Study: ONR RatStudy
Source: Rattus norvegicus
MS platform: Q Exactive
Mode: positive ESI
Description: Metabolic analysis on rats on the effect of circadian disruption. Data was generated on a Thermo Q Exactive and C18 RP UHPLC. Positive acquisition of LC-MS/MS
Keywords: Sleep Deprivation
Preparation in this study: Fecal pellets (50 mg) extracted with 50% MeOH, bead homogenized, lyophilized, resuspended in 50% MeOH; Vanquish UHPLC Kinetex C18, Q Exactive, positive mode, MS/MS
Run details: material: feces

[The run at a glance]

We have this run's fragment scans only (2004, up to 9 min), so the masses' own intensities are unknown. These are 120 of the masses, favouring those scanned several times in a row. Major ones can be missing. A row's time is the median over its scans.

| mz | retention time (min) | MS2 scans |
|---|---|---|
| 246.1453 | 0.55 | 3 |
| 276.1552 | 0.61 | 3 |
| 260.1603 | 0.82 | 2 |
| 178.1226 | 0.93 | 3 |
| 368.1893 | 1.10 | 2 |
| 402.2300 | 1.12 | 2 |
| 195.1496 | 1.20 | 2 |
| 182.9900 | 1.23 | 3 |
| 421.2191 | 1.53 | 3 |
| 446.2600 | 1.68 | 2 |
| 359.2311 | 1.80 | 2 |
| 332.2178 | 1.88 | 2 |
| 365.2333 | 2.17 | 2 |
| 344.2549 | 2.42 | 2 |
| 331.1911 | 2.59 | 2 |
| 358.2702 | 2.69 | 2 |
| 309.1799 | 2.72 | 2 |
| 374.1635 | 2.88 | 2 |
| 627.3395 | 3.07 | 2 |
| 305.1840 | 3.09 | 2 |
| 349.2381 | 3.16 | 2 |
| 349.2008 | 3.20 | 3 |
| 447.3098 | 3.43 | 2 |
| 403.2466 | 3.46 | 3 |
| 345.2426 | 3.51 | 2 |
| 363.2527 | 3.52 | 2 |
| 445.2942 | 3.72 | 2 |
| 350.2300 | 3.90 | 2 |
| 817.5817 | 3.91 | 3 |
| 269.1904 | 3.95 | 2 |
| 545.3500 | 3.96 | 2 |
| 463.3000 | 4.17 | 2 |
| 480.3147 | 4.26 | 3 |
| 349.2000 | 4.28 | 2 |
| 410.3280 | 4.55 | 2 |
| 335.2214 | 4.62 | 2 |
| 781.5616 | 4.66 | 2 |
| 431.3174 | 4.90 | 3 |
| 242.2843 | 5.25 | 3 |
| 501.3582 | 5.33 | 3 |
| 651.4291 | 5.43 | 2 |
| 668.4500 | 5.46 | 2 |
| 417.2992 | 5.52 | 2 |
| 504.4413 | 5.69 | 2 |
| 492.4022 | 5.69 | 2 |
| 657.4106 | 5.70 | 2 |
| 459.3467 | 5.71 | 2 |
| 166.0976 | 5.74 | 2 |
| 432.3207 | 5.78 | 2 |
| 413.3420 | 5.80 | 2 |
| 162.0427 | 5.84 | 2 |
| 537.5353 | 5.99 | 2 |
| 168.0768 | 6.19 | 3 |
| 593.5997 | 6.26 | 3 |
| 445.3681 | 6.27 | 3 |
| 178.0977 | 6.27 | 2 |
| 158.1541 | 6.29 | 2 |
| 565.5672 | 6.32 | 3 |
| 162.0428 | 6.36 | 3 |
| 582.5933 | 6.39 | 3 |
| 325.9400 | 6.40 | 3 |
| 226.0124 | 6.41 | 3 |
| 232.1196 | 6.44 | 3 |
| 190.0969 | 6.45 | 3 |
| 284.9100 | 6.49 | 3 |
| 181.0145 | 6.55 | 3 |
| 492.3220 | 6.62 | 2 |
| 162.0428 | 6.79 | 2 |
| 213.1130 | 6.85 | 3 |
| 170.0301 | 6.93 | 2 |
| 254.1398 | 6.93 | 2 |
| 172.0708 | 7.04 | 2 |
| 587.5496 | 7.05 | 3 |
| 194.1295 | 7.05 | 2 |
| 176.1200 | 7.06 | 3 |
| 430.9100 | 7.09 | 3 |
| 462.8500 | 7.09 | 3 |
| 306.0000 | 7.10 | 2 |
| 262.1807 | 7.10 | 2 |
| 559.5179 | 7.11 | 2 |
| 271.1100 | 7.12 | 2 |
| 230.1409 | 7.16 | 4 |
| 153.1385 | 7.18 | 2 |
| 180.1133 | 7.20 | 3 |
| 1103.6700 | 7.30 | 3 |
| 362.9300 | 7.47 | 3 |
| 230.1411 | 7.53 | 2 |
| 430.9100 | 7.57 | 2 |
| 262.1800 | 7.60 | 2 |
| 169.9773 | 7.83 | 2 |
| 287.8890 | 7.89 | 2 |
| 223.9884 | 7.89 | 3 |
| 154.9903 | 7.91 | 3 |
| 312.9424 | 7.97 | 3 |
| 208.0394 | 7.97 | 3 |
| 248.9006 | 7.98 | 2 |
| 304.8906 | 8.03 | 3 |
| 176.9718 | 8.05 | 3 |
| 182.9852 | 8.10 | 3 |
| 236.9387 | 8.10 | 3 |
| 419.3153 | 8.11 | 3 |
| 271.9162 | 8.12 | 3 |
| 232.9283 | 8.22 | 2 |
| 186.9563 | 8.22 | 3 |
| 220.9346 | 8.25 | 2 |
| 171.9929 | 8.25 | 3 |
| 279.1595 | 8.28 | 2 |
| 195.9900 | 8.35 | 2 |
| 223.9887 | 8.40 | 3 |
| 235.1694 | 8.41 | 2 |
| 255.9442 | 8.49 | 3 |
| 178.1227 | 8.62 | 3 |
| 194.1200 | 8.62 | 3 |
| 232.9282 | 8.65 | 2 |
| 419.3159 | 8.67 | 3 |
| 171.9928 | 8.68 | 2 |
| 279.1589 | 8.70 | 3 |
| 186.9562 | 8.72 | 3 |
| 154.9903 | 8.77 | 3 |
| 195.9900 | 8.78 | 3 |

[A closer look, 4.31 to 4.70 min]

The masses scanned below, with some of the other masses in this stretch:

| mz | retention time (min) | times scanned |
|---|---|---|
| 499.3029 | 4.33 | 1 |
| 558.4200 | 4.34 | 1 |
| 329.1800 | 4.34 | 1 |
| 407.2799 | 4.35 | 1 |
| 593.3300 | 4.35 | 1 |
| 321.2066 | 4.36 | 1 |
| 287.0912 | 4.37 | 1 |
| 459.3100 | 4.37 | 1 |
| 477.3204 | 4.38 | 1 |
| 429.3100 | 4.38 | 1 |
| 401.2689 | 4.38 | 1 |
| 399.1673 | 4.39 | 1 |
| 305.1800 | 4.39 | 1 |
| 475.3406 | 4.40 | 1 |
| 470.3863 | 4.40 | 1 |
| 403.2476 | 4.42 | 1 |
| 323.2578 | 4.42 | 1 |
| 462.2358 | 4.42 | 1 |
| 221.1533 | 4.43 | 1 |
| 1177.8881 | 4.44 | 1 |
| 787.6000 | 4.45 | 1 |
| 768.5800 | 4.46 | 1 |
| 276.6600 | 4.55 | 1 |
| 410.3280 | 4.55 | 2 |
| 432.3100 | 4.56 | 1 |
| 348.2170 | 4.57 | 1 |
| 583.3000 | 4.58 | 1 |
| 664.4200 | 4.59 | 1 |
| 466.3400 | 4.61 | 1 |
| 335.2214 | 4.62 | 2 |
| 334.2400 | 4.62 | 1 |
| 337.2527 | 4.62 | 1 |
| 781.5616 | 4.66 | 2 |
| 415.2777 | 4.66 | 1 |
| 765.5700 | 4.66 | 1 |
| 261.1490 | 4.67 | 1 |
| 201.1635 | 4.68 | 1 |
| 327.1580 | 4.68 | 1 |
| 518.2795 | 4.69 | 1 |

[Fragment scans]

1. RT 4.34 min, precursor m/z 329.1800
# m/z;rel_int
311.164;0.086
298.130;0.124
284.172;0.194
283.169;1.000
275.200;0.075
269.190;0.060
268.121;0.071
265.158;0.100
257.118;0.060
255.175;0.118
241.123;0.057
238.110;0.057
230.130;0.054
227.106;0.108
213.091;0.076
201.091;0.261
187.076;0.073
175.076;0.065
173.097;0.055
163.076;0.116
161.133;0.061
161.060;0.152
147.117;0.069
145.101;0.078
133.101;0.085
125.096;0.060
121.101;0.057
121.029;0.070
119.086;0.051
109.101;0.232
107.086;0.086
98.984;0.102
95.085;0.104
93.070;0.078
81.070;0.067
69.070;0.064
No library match. No confident formula. Fragments with one fitting formula: 161.133 C12H17+, 147.117 C11H15+, 145.101 C11H13+, 133.101 C10H13+, 121.101 C9H13+, 119.086 C9H11+, 109.101 C8H13+, 107.086 C8H11+, 95.085 C7H11+, 93.070 C7H9+, 81.070 C6H9+, 69.070 C5H9+.

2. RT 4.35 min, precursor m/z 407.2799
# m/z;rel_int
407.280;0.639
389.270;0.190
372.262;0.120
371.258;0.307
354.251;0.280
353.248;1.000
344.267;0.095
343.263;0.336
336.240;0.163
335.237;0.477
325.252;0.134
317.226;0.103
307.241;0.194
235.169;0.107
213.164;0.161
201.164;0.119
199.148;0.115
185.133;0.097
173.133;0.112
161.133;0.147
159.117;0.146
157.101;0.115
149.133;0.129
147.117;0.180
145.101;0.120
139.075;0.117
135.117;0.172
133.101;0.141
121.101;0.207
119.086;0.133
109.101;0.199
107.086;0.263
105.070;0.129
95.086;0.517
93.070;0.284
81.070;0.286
C24H39O5+; most likely C24H38O5 as [M+H]+. No structure assigned. (p = 0.94). Class: Steroids and steroid derivatives.
Ranked candidates for C24H38O5 [M+H]+:
- CC(CCC(=O)O)C1CCC2C3C(=O)C(O)C4CC(O)CCC4(C)C3CCC12C (0.14)
- 3alpha,12beta-Dihydroxy-11-oxo-5beta-cholan-24-oic Acid, CC(CCC(=O)O)C1CCC2C3CCC4CC(O)CCC4(C)C3C(=O)C(O)C12C (0.06)
- 7-Ketodeoxycholic acid, CC(CCC(=O)O)C1CCC2C3C(=O)CC4CC(O)CCC4(C)C3CC(O)C12C (0.04)
- CC(CCC(=O)O)C1CCC2C3CCC4CC(O)CCC4(C)C3CC(=O)OC12C (0.04)
- none of these (0.72)
Fragment ions:
- m/z 407.280 C24H39O5+ precursor
- m/z 389.270 C24H37O4+ loss of H2O
- m/z 371.258 C24H35O3+ loss of 2 H2O
- m/z 353.248 C24H33O2+ loss of 3 H2O
- m/z 343.263 C23H35O2+ loss of CH2O2 + H2O
- m/z 335.237 C24H31O+
- m/z 325.252 C23H33O+
- m/z 317.226 C24H29+
- m/z 307.241 C23H31+
- m/z 235.169 C15H23O2+ loss of C9H16O3
- m/z 213.164 C16H21+ loss of C8H18O5
- m/z 201.164 C15H21+
- m/z 199.148 C15H19+
- m/z 185.133 C14H17+
- m/z 173.133 C13H17+
- m/z 161.133 C12H17+
- m/z 159.117 C12H15+
- m/z 157.101 C12H13+
- m/z 149.133 C11H17+
- m/z 147.117 C11H15+
- m/z 145.101 C11H13+
- m/z 139.075 C8H11O2+
- m/z 135.117 C10H15+
- m/z 133.101 C10H13+
- m/z 121.101 C9H13+
- m/z 119.086 C9H11+
- m/z 109.101 C8H13+
- m/z 107.086 C8H11+
- m/z 105.070 C8H9+
- m/z 95.086 C7H11+
- m/z 93.070 C7H9+
- m/z 81.070 C6H9+

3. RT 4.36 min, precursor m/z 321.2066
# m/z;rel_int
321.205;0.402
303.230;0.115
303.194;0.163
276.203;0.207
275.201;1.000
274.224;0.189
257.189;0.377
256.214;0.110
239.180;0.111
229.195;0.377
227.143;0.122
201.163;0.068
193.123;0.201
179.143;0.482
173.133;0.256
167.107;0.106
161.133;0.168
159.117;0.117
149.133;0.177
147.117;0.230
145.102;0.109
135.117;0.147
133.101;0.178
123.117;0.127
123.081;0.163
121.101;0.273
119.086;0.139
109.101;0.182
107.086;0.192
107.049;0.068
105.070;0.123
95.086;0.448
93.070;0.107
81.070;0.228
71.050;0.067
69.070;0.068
C19H29O4+; most likely C19H28O4 as [M+H]+. No structure assigned. (p = 0.94).
Fragment ions:
- m/z 321.205 C19H29O4+ precursor
- m/z 303.194 C19H27O3+ loss of H2O
- m/z 275.201 C18H27O2+ loss of CH2O2
- m/z 257.189 C18H25O+ loss of CH2O2 + H2O
- m/z 239.180 C18H23+
- m/z 229.195 C17H25+ loss of C2H4O4
- m/z 227.143 C16H19O+
- m/z 201.163 C15H21+ loss of C4H8O4
- m/z 193.123 C12H17O2+ loss of C7H12O2
- m/z 179.143 C12H19O+ loss of C7H10O3
- m/z 173.133 C13H17+ loss of C6H12O4
- m/z 167.107 C10H15O2+ loss of C9H14O2
- m/z 161.133 C12H17+ loss of C7H12O4
- m/z 159.117 C12H15+ loss of C7H14O4
- m/z 149.133 C11H17+ loss of C8H12O4
- m/z 147.117 C11H15+ loss of C8H14O4
- m/z 145.102 C11H13+ loss of C8H16O4
- m/z 135.117 C10H15+ loss of C9H14O4
- m/z 133.101 C10H13+ loss of C9H16O4
- m/z 123.117 C9H15+ loss of C10H14O4
- m/z 123.081 C8H11O+ loss of C11H18O3
- m/z 121.101 C9H13+
- m/z 119.086 C9H11+
- m/z 109.101 C8H13+
- m/z 107.086 C8H11+
- m/z 107.049 C7H7O+
- m/z 105.070 C8H9+
- m/z 95.086 C7H11+
- m/z 93.070 C7H9+
- m/z 81.070 C6H9+
- m/z 71.050 C4H7O+
- m/z 69.070 C5H9+

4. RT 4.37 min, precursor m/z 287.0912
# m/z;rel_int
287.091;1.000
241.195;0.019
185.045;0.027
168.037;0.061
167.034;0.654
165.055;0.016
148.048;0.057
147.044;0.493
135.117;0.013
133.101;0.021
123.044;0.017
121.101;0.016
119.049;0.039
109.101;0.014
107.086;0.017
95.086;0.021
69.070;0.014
Neutral formula C16H14O5 ([M+H]+); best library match Sakuranetin, SMILES c1(O)cc(OC)cc2c1C(=O)CC(c1ccc(O)cc1)O2.
Fragment ions:
- m/z 287.091 C16H15O5+ precursor
- m/z 167.034 C8H7O4+ loss of C8H8O
- m/z 165.055 C9H9O3+ loss of C7H6O2
- m/z 147.044 C9H7O2+ loss of C7H8O3
- m/z 123.044 C7H7O2+ loss of C9H8O3
- m/z 119.049 C8H7O+ loss of C8H8O4

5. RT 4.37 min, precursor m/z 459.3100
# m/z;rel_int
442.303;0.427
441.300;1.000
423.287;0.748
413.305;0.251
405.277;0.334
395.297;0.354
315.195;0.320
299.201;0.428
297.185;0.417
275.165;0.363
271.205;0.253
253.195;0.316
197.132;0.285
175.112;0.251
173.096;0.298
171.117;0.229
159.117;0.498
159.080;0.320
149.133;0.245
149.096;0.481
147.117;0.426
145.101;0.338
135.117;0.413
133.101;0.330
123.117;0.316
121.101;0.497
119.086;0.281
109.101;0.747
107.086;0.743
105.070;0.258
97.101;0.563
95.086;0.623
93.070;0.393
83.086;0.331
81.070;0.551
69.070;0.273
Ion formula C28H43O5+; adduct and structure open. (p = 0.98).
Fragment ions:
- m/z 441.300 C28H41O4+ loss of H2O
- m/z 423.287 C28H39O3+ loss of 2 H2O
- m/z 413.305 C27H41O3+ loss of CH2O2
- m/z 405.277 C28H37O2+ loss of 3 H2O
- m/z 395.297 C27H39O2+ loss of CH2O2 + H2O
- m/z 315.195 C20H27O3+ loss of C8H16O2
- m/z 299.201 C20H27O2+ loss of C8H16O3
- m/z 297.185 C20H25O2+ loss of C8H18O3
- m/z 275.165 C17H23O3+ loss of C11H20O2
- m/z 271.205 C19H27O+ loss of C9H16O4
- m/z 253.195 C19H25+
- m/z 197.132 C15H17+
- m/z 175.112 C12H15O+
- m/z 173.096 C12H13O+
- m/z 171.117 C13H15+
- m/z 159.117 C12H15+
- m/z 159.080 C11H11O+
- m/z 149.133 C11H17+
- m/z 149.096 C10H13O+
- m/z 147.117 C11H15+
- m/z 145.101 C11H13+
- m/z 135.117 C10H15+
- m/z 133.101 C10H13+
- m/z 123.117 C9H15+
- m/z 121.101 C9H13+
- m/z 119.086 C9H11+
- m/z 109.101 C8H13+
- m/z 107.086 C8H11+
- m/z 105.070 C8H9+
- m/z 97.101 C7H13+
- m/z 95.086 C7H11+
- m/z 93.070 C7H9+
- m/z 83.086 C6H11+
- m/z 81.070 C6H9+
- m/z 69.070 C5H9+

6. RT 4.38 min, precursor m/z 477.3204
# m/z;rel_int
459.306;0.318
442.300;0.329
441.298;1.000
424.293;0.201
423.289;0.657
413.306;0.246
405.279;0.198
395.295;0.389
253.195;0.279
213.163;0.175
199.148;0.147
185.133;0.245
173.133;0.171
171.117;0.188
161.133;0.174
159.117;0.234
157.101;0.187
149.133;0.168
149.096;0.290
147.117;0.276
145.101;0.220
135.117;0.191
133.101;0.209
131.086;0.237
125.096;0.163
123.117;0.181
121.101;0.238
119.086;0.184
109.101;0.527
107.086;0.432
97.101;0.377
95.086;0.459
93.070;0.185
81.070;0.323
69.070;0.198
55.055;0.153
Ion formula C28H45O6+; adduct and structure open. (p = 0.99).
Fragment ions:
- m/z 441.298 C28H41O4+ loss of 2 H2O
- m/z 423.289 C28H39O3+ loss of 3 H2O
- m/z 413.306 C27H41O3+ loss of CH2O2 + H2O
- m/z 405.279 C28H37O2+
- m/z 395.295 C27H39O2+
- m/z 253.195 C19H25+
- m/z 213.163 C16H21+
- m/z 199.148 C15H19+
- m/z 185.133 C14H17+
- m/z 173.133 C13H17+
- m/z 171.117 C13H15+
- m/z 161.133 C12H17+
- m/z 159.117 C12H15+
- m/z 157.101 C12H13+
- m/z 149.133 C11H17+
- m/z 149.096 C10H13O+
- m/z 147.117 C11H15+
- m/z 145.101 C11H13+
- m/z 135.117 C10H15+
- m/z 133.101 C10H13+
- m/z 131.086 C10H11+
- m/z 125.096 C8H13O+
- m/z 123.117 C9H15+
- m/z 121.101 C9H13+
- m/z 119.086 C9H11+
- m/z 109.101 C8H13+
- m/z 107.086 C8H11+
- m/z 97.101 C7H13+
- m/z 95.086 C7H11+
- m/z 93.070 C7H9+
- m/z 81.070 C6H9+
- m/z 69.070 C5H9+
- m/z 55.055 C4H7+

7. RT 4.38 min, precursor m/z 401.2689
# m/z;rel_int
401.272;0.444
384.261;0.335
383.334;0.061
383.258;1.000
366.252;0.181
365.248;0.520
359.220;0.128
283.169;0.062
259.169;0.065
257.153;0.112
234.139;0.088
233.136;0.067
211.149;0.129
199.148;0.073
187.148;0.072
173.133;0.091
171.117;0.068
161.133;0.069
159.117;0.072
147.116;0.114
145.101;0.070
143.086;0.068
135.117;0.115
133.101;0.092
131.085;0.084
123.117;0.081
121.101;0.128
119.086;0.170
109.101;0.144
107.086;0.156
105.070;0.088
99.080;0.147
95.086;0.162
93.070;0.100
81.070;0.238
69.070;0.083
Ion formula C25H37O4+; adduct and structure open. (p = 0.99).
Fragment ions:
- m/z 401.272 C25H37O4+ precursor
- m/z 383.258 C25H35O3+ loss of H2O
- m/z 365.248 C25H33O2+ loss of 2 H2O
- m/z 359.220 C22H31O4+ loss of C3H6
- m/z 283.169 C19H23O2+ loss of C6H14O2
- m/z 259.169 C17H23O2+ loss of C8H14O2
- m/z 257.153 C17H21O2+ loss of C8H16O2
- m/z 211.149 C16H19+ loss of C9H18O4
- m/z 199.148 C15H19+
- m/z 187.148 C14H19+
- m/z 173.133 C13H17+
- m/z 171.117 C13H15+
- m/z 161.133 C12H17+
- m/z 159.117 C12H15+
- m/z 147.116 C11H15+
- m/z 145.101 C11H13+
- m/z 143.086 C11H11+
- m/z 135.117 C10H15+
- m/z 133.101 C10H13+
- m/z 131.085 C10H11+
- m/z 123.117 C9H15+
- m/z 121.101 C9H13+
- m/z 119.086 C9H11+
- m/z 109.101 C8H13+
- m/z 107.086 C8H11+
- m/z 105.070 C8H9+
- m/z 99.080 C6H11O+
- m/z 95.086 C7H11+
- m/z 93.070 C7H9+
- m/z 81.070 C6H9+
- m/z 69.070 C5H9+

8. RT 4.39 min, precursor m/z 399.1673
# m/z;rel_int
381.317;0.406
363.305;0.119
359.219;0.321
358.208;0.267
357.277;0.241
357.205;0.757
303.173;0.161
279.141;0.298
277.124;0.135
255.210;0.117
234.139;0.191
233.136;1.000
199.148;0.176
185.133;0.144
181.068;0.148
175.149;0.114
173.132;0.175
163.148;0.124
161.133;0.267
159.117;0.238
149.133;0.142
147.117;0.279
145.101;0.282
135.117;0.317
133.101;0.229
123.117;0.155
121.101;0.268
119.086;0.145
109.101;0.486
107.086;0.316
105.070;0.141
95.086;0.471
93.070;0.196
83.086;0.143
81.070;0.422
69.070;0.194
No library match. No confident formula. Fragments with one fitting formula: 173.132 C13H17+, 163.148 C12H19+, 161.133 C12H17+, 159.117 C12H15+, 149.133 C11H17+, 147.117 C11H15+, 145.101 C11H13+, 135.117 C10H15+, 133.101 C10H13+, 123.117 C9H15+, 121.101 C9H13+, 119.086 C9H11+, 109.101 C8H13+, 107.086 C8H11+, 105.070 C8H9+, 95.086 C7H11+, 93.070 C7H9+, 83.086 C6H11+, 81.070 C6H9+, 69.070 C5H9+.

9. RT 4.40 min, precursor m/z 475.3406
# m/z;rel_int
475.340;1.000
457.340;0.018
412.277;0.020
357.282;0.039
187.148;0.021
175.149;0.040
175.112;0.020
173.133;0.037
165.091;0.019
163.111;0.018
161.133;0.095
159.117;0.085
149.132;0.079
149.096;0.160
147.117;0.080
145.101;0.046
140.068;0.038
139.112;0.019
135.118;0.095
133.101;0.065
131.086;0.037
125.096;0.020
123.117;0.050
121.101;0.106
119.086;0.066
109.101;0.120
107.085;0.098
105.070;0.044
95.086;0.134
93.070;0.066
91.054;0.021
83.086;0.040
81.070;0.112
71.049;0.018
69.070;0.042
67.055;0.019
C27H48NaO5+; most likely C27H48O5 as [M+Na]+. No structure assigned. This ion alone may not settle the call. (p = 0.91).
Fragment ions:
- m/z 475.340 C27H48NaO5+ precursor
- m/z 187.148 C14H19+
- m/z 175.149 C13H19+
- m/z 175.112 C12H15O+
- m/z 173.133 C13H17+
- m/z 165.091 C10H13O2+
- m/z 163.111 C11H15O+
- m/z 161.133 C12H17+
- m/z 159.117 C12H15+
- m/z 149.132 C11H17+
- m/z 149.096 C10H13O+
- m/z 147.117 C11H15+
- m/z 145.101 C11H13+
- m/z 139.112 C9H15O+
- m/z 135.118 C10H15+
- m/z 133.101 C10H13+
- m/z 131.086 C10H11+
- m/z 125.096 C8H13O+
- m/z 123.117 C9H15+
- m/z 121.101 C9H13+
- m/z 119.086 C9H11+
- m/z 109.101 C8H13+
- m/z 107.085 C8H11+
- m/z 105.070 C8H9+
- m/z 95.086 C7H11+
- m/z 93.070 C7H9+
- m/z 91.054 C7H7+
- m/z 83.086 C6H11+
- m/z 81.070 C6H9+
- m/z 71.049 C4H7O+
- m/z 69.070 C5H9+
- m/z 67.055 C5H7+

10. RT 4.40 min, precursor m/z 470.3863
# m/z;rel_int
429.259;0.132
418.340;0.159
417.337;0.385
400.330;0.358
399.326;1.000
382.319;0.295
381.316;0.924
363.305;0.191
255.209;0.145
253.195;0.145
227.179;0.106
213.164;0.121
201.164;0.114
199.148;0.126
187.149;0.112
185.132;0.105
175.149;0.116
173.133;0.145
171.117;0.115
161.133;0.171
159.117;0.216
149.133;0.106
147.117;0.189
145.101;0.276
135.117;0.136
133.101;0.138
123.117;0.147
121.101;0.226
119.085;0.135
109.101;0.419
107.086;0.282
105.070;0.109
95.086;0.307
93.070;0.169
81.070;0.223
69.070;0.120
Comes out with scan 9, and together they fit one molecule, C27H48O5, as [M+Na]+ there and [M+NH4]+ here. That would make the ion C27H52NO5+.
Ranked candidates for C27H48O5 [M+NH4]+:
- 5beta-Bufol, CC(CCCC(C)(O)CO)C1CCC2C3C(O)CC4CC(O)CCC4(C)C3CC(O)C12C (0.14)
- 5b-Cholestane-3a,7a,12a,24,25-pentol, CC(CCC(O)C(C)(C)O)C1CCC2C3C(O)CC4CC(O)CCC4(C)C3CC(O)C12C (0.08)
- 5b-Cholestane-3a,7a,12a,23R,25-pentol, CC(CC(O)CC(C)(C)O)C1CCC2C3C(O)CC4CC(O)CCC4(C)C3CC(O)C12C (0.05)
- 5beta-cholestane-3alpha,7alpha,12alpha,24,26-pentol, CC(CO)C(O)CCC(C)C1CCC2C3C(O)CC4CC(O)CCC4(C)C3CC(O)C12C (0.04)
- none of these (0.69)
Fragment ions:
- m/z 417.337 C27H45O3+ loss of 2 H2O + NH3
- m/z 399.326 C27H43O2+
- m/z 381.316 C27H41O+
- m/z 255.209 C19H27+
- m/z 253.195 C19H25+
- m/z 227.179 C17H23+
- m/z 213.164 C16H21+
- m/z 201.164 C15H21+
- m/z 199.148 C15H19+
- m/z 187.149 C14H19+
- m/z 185.132 C14H17+
- m/z 175.149 C13H19+
- m/z 173.133 C13H17+
- m/z 171.117 C13H15+
- m/z 161.133 C12H17+
- m/z 159.117 C12H15+
- m/z 149.133 C11H17+
- m/z 147.117 C11H15+
- m/z 145.101 C11H13+
- m/z 135.117 C10H15+
- m/z 133.101 C10H13+
- m/z 123.117 C9H15+
- m/z 121.101 C9H13+
- m/z 119.085 C9H11+
- m/z 109.101 C8H13+
- m/z 107.086 C8H11+
- m/z 105.070 C8H9+
- m/z 95.086 C7H11+
- m/z 93.070 C7H9+
- m/z 81.070 C6H9+
- m/z 69.070 C5H9+

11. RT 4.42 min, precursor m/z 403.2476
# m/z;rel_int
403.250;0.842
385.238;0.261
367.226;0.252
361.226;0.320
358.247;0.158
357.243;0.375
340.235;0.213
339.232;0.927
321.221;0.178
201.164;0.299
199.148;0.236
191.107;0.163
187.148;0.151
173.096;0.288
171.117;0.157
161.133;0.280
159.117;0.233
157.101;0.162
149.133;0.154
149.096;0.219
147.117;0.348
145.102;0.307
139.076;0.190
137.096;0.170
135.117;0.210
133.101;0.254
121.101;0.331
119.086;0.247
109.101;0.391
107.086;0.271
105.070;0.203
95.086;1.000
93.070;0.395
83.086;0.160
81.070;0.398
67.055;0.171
C24H35O5+; most likely C24H34O5 as [M+H]+. No structure assigned. (p = 0.72).
Fragment ions:
- m/z 403.250 C24H35O5+ precursor
- m/z 385.238 C24H33O4+ loss of H2O
- m/z 367.226 C24H31O3+ loss of 2 H2O
- m/z 357.243 C23H33O3+ loss of CH2O2
- m/z 339.232 C23H31O2+ loss of CH2O2 + H2O
- m/z 321.221 C23H29O+
- m/z 201.164 C15H21+
- m/z 199.148 C15H19+
- m/z 191.107 C12H15O2+
- m/z 187.148 C14H19+
- m/z 173.096 C12H13O+
- m/z 171.117 C13H15+
- m/z 161.133 C12H17+
- m/z 159.117 C12H15+
- m/z 157.101 C12H13+
- m/z 149.133 C11H17+
- m/z 149.096 C10H13O+
- m/z 147.117 C11H15+
- m/z 145.102 C11H13+
- m/z 139.076 C8H11O2+
- m/z 137.096 C9H13O+
- m/z 135.117 C10H15+
- m/z 133.101 C10H13+
- m/z 121.101 C9H13+
- m/z 119.086 C9H11+
- m/z 109.101 C8H13+
- m/z 107.086 C8H11+
- m/z 105.070 C8H9+
- m/z 95.086 C7H11+
- m/z 93.070 C7H9+
- m/z 83.086 C6H11+
- m/z 81.070 C6H9+
- m/z 67.055 C5H7+

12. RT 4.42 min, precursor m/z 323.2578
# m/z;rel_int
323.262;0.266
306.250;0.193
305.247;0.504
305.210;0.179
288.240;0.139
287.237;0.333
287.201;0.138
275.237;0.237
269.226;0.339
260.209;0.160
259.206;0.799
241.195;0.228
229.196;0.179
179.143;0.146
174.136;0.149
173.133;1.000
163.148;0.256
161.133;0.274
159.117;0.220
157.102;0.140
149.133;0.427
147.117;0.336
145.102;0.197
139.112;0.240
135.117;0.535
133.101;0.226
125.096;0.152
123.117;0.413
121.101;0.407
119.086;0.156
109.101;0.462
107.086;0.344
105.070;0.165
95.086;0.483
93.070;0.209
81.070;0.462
C20H35O3+; most likely C20H34O3 as [M+H]+. No structure assigned. (p = 0.78).
Fragment ions:
- m/z 323.262 C20H35O3+ precursor
- m/z 305.247 C20H33O2+ loss of H2O
- m/z 287.237 C20H31O+ loss of 2 H2O
- m/z 275.237 C19H31O+ loss of CH4O2
- m/z 269.226 C20H29+ loss of 3 H2O
- m/z 259.206 C18H27O+
- m/z 241.195 C18H25+
- m/z 229.196 C17H25+
- m/z 179.143 C12H19O+ loss of C8H16O2
- m/z 173.133 C13H17+
- m/z 163.148 C12H19+ loss of C8H16O3
- m/z 161.133 C12H17+ loss of C8H18O3
- m/z 159.117 C12H15+
- m/z 157.102 C12H13+
- m/z 149.133 C11H17+ loss of C9H18O3
- m/z 147.117 C11H15+ loss of C9H20O3
- m/z 145.102 C11H13+
- m/z 139.112 C9H15O+ loss of C11H20O2
- m/z 135.117 C10H15+ loss of C10H20O3
- m/z 133.101 C10H13+ loss of C10H22O3
- m/z 125.096 C8H13O+ loss of C12H22O2
- m/z 123.117 C9H15+
- m/z 121.101 C9H13+
- m/z 119.086 C9H11+
- m/z 109.101 C8H13+
- m/z 107.086 C8H11+
- m/z 105.070 C8H9+
- m/z 95.086 C7H11+
- m/z 93.070 C7H9+
- m/z 81.070 C6H9+

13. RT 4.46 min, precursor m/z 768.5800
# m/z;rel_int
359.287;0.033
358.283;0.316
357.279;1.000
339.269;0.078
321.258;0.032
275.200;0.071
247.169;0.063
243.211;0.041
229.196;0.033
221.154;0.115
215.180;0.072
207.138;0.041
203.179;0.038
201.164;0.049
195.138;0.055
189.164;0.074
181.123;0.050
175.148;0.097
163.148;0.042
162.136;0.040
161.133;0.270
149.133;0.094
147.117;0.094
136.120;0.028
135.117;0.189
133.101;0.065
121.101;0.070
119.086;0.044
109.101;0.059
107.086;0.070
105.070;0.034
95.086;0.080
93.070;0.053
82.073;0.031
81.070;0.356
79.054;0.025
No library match. No confident formula. Fragments with one fitting formula: 161.133 C12H17+, 149.133 C11H17+, 147.117 C11H15+, 135.117 C10H15+, 133.101 C10H13+, 121.101 C9H13+, 109.101 C8H13+, 107.086 C8H11+, 95.086 C7H11+, 93.070 C7H9+, 81.070 C6H9+.

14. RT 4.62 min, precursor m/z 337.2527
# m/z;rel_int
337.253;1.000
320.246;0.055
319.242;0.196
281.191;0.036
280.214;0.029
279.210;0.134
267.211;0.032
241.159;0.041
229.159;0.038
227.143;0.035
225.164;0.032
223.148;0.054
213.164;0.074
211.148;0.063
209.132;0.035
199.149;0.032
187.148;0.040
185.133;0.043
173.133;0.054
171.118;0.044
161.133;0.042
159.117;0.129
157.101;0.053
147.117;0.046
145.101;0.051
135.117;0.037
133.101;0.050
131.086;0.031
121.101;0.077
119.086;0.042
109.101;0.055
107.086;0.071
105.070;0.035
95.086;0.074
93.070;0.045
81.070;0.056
Ion formula probably C24H33O+. (p = 0.55).
Fragment ions:
- m/z 337.253 C24H33O+ precursor
- m/z 319.242 C24H31+ loss of H2O
- m/z 281.191 C20H25O+ loss of C4H8
- m/z 279.210 C21H27+ loss of C3H6O
- m/z 267.211 C20H27+ loss of C4H6O
- m/z 241.159 C17H21O+ loss of C7H12
- m/z 229.159 C16H21O+ loss of C8H12
- m/z 227.143 C16H19O+ loss of C8H14
- m/z 225.164 C17H21+ loss of C7H12O
- m/z 223.148 C17H19+ loss of C7H14O
- m/z 213.164 C16H21+ loss of C8H12O
- m/z 211.148 C16H19+ loss of C8H14O
- m/z 209.132 C16H17+ loss of C8H16O
- m/z 199.149 C15H19+ loss of C9H14O
- m/z 187.148 C14H19+ loss of C10H14O
- m/z 185.133 C14H17+ loss of C10H16O
- m/z 173.133 C13H17+ loss of C11H16O
- m/z 171.118 C13H15+ loss of C11H18O
- m/z 161.133 C12H17+ loss of C12H16O
- m/z 159.117 C12H15+ loss of C12H18O
- m/z 157.101 C12H13+ loss of C12H20O
- m/z 147.117 C11H15+ loss of C13H18O
- m/z 145.101 C11H13+ loss of C13H20O
- m/z 135.117 C10H15+
- m/z 133.101 C10H13+
- m/z 131.086 C10H11+
- m/z 121.101 C9H13+
- m/z 119.086 C9H11+
- m/z 109.101 C8H13+
- m/z 107.086 C8H11+
- m/z 105.070 C8H9+
- m/z 95.086 C7H11+
- m/z 93.070 C7H9+
- m/z 81.070 C6H9+

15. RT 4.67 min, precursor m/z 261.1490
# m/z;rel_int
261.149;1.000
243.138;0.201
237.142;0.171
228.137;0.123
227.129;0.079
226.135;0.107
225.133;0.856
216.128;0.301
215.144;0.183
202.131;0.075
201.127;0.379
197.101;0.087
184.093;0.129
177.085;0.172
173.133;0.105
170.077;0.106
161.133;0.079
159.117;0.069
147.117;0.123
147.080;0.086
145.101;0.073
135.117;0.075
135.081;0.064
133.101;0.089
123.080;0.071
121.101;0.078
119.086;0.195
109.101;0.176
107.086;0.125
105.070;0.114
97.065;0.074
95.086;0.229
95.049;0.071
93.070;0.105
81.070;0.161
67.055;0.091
C16H21O3+; most likely C16H20O3 as [M+H]+. No structure assigned. (p = 0.81).
Fragment ions:
- m/z 261.149 C16H21O3+ precursor
- m/z 243.138 C16H19O2+ loss of H2O
- m/z 215.144 C15H19O+ loss of CH2O2
- m/z 201.127 C14H17O+ loss of C2H4O2
- m/z 173.133 C13H17+ loss of C3H4O3
- m/z 161.133 C12H17+ loss of C4H4O3
- m/z 159.117 C12H15+ loss of C4H6O3
- m/z 147.117 C11H15+ loss of C5H6O3
- m/z 147.080 C10H11O+ loss of C6H10O2
- m/z 145.101 C11H13+ loss of C5H8O3
- m/z 135.117 C10H15+ loss of C6H6O3
- m/z 135.081 C9H11O+ loss of C7H10O2
- m/z 133.101 C10H13+ loss of C6H8O3
- m/z 123.080 C8H11O+ loss of C8H10O2
- m/z 121.101 C9H13+ loss of C7H8O3
- m/z 119.086 C9H11+ loss of C7H10O3
- m/z 109.101 C8H13+ loss of C8H8O3
- m/z 107.086 C8H11+ loss of C8H10O3
- m/z 105.070 C8H9+ loss of C8H12O3
- m/z 97.065 C6H9O+ loss of C10H12O2
- m/z 95.086 C7H11+ loss of C9H10O3
- m/z 95.049 C6H7O+ loss of C10H14O2
- m/z 93.070 C7H9+ loss of C9H12O3
- m/z 81.070 C6H9+ loss of C10H12O3
- m/z 67.055 C5H7+ loss of C11H14O3

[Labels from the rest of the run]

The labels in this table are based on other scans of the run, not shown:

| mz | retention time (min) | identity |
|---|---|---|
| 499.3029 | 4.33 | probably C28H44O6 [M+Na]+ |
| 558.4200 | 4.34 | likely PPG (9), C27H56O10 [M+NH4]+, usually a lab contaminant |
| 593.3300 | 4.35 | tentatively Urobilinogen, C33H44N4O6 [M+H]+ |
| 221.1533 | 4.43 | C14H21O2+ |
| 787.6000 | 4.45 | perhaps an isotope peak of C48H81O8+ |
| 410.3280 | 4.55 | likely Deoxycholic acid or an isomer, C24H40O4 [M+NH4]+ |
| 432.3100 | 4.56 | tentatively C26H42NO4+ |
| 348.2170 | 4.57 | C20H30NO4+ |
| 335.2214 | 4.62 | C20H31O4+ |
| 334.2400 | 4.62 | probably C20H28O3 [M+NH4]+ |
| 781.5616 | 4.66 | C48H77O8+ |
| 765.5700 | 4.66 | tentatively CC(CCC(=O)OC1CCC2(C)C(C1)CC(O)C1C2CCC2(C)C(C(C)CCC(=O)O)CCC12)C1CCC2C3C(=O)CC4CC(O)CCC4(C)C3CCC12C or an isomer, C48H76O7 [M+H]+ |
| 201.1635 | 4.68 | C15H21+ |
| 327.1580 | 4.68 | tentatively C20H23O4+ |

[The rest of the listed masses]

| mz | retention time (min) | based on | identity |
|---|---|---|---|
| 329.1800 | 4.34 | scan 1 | unlabelled |
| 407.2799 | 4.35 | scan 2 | probably C24H38O5 [M+H]+ |
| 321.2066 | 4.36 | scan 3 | probably C19H28O4 [M+H]+ |
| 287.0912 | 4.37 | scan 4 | putatively Sakuranetin, C16H14O5 [M+H]+ |
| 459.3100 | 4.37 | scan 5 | C28H43O5+ |
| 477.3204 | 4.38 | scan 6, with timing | probably [M+H]+ of the molecule that gives 499.3029 (C28H44O6) |
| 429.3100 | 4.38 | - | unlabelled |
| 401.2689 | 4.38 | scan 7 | C25H37O4+ |
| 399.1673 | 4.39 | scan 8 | unlabelled |
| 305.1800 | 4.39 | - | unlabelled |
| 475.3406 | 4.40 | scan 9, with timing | probably [M+Na]+ of the molecule that gives 470.3863 (C27H48O5) |
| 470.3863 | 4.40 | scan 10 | probably C27H48O5 [M+NH4]+ |
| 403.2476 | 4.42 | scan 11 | probably C24H34O5 [M+H]+ |
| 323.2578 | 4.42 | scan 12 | probably C20H34O3 [M+H]+ |
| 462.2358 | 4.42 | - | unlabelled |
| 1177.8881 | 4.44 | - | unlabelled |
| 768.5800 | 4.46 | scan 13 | unlabelled |
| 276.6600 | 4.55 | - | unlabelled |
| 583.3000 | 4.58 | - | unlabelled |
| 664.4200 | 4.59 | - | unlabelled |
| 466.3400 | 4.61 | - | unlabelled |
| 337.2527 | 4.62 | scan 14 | tentatively C24H33O+ |
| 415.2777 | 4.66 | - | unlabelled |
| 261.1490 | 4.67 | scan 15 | probably C16H20O3 [M+H]+ |
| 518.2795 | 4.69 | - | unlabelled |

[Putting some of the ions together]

- At 4.33 min, 2 masses probably come from one molecule, C28H44O6: 499.3029 [M+Na]+ and 477.3204 [M+H]+.
- At 4.40 min, 2 masses probably come from one molecule, C27H48O5: 470.3863 [M+NH4]+ and 475.3406 [M+Na]+.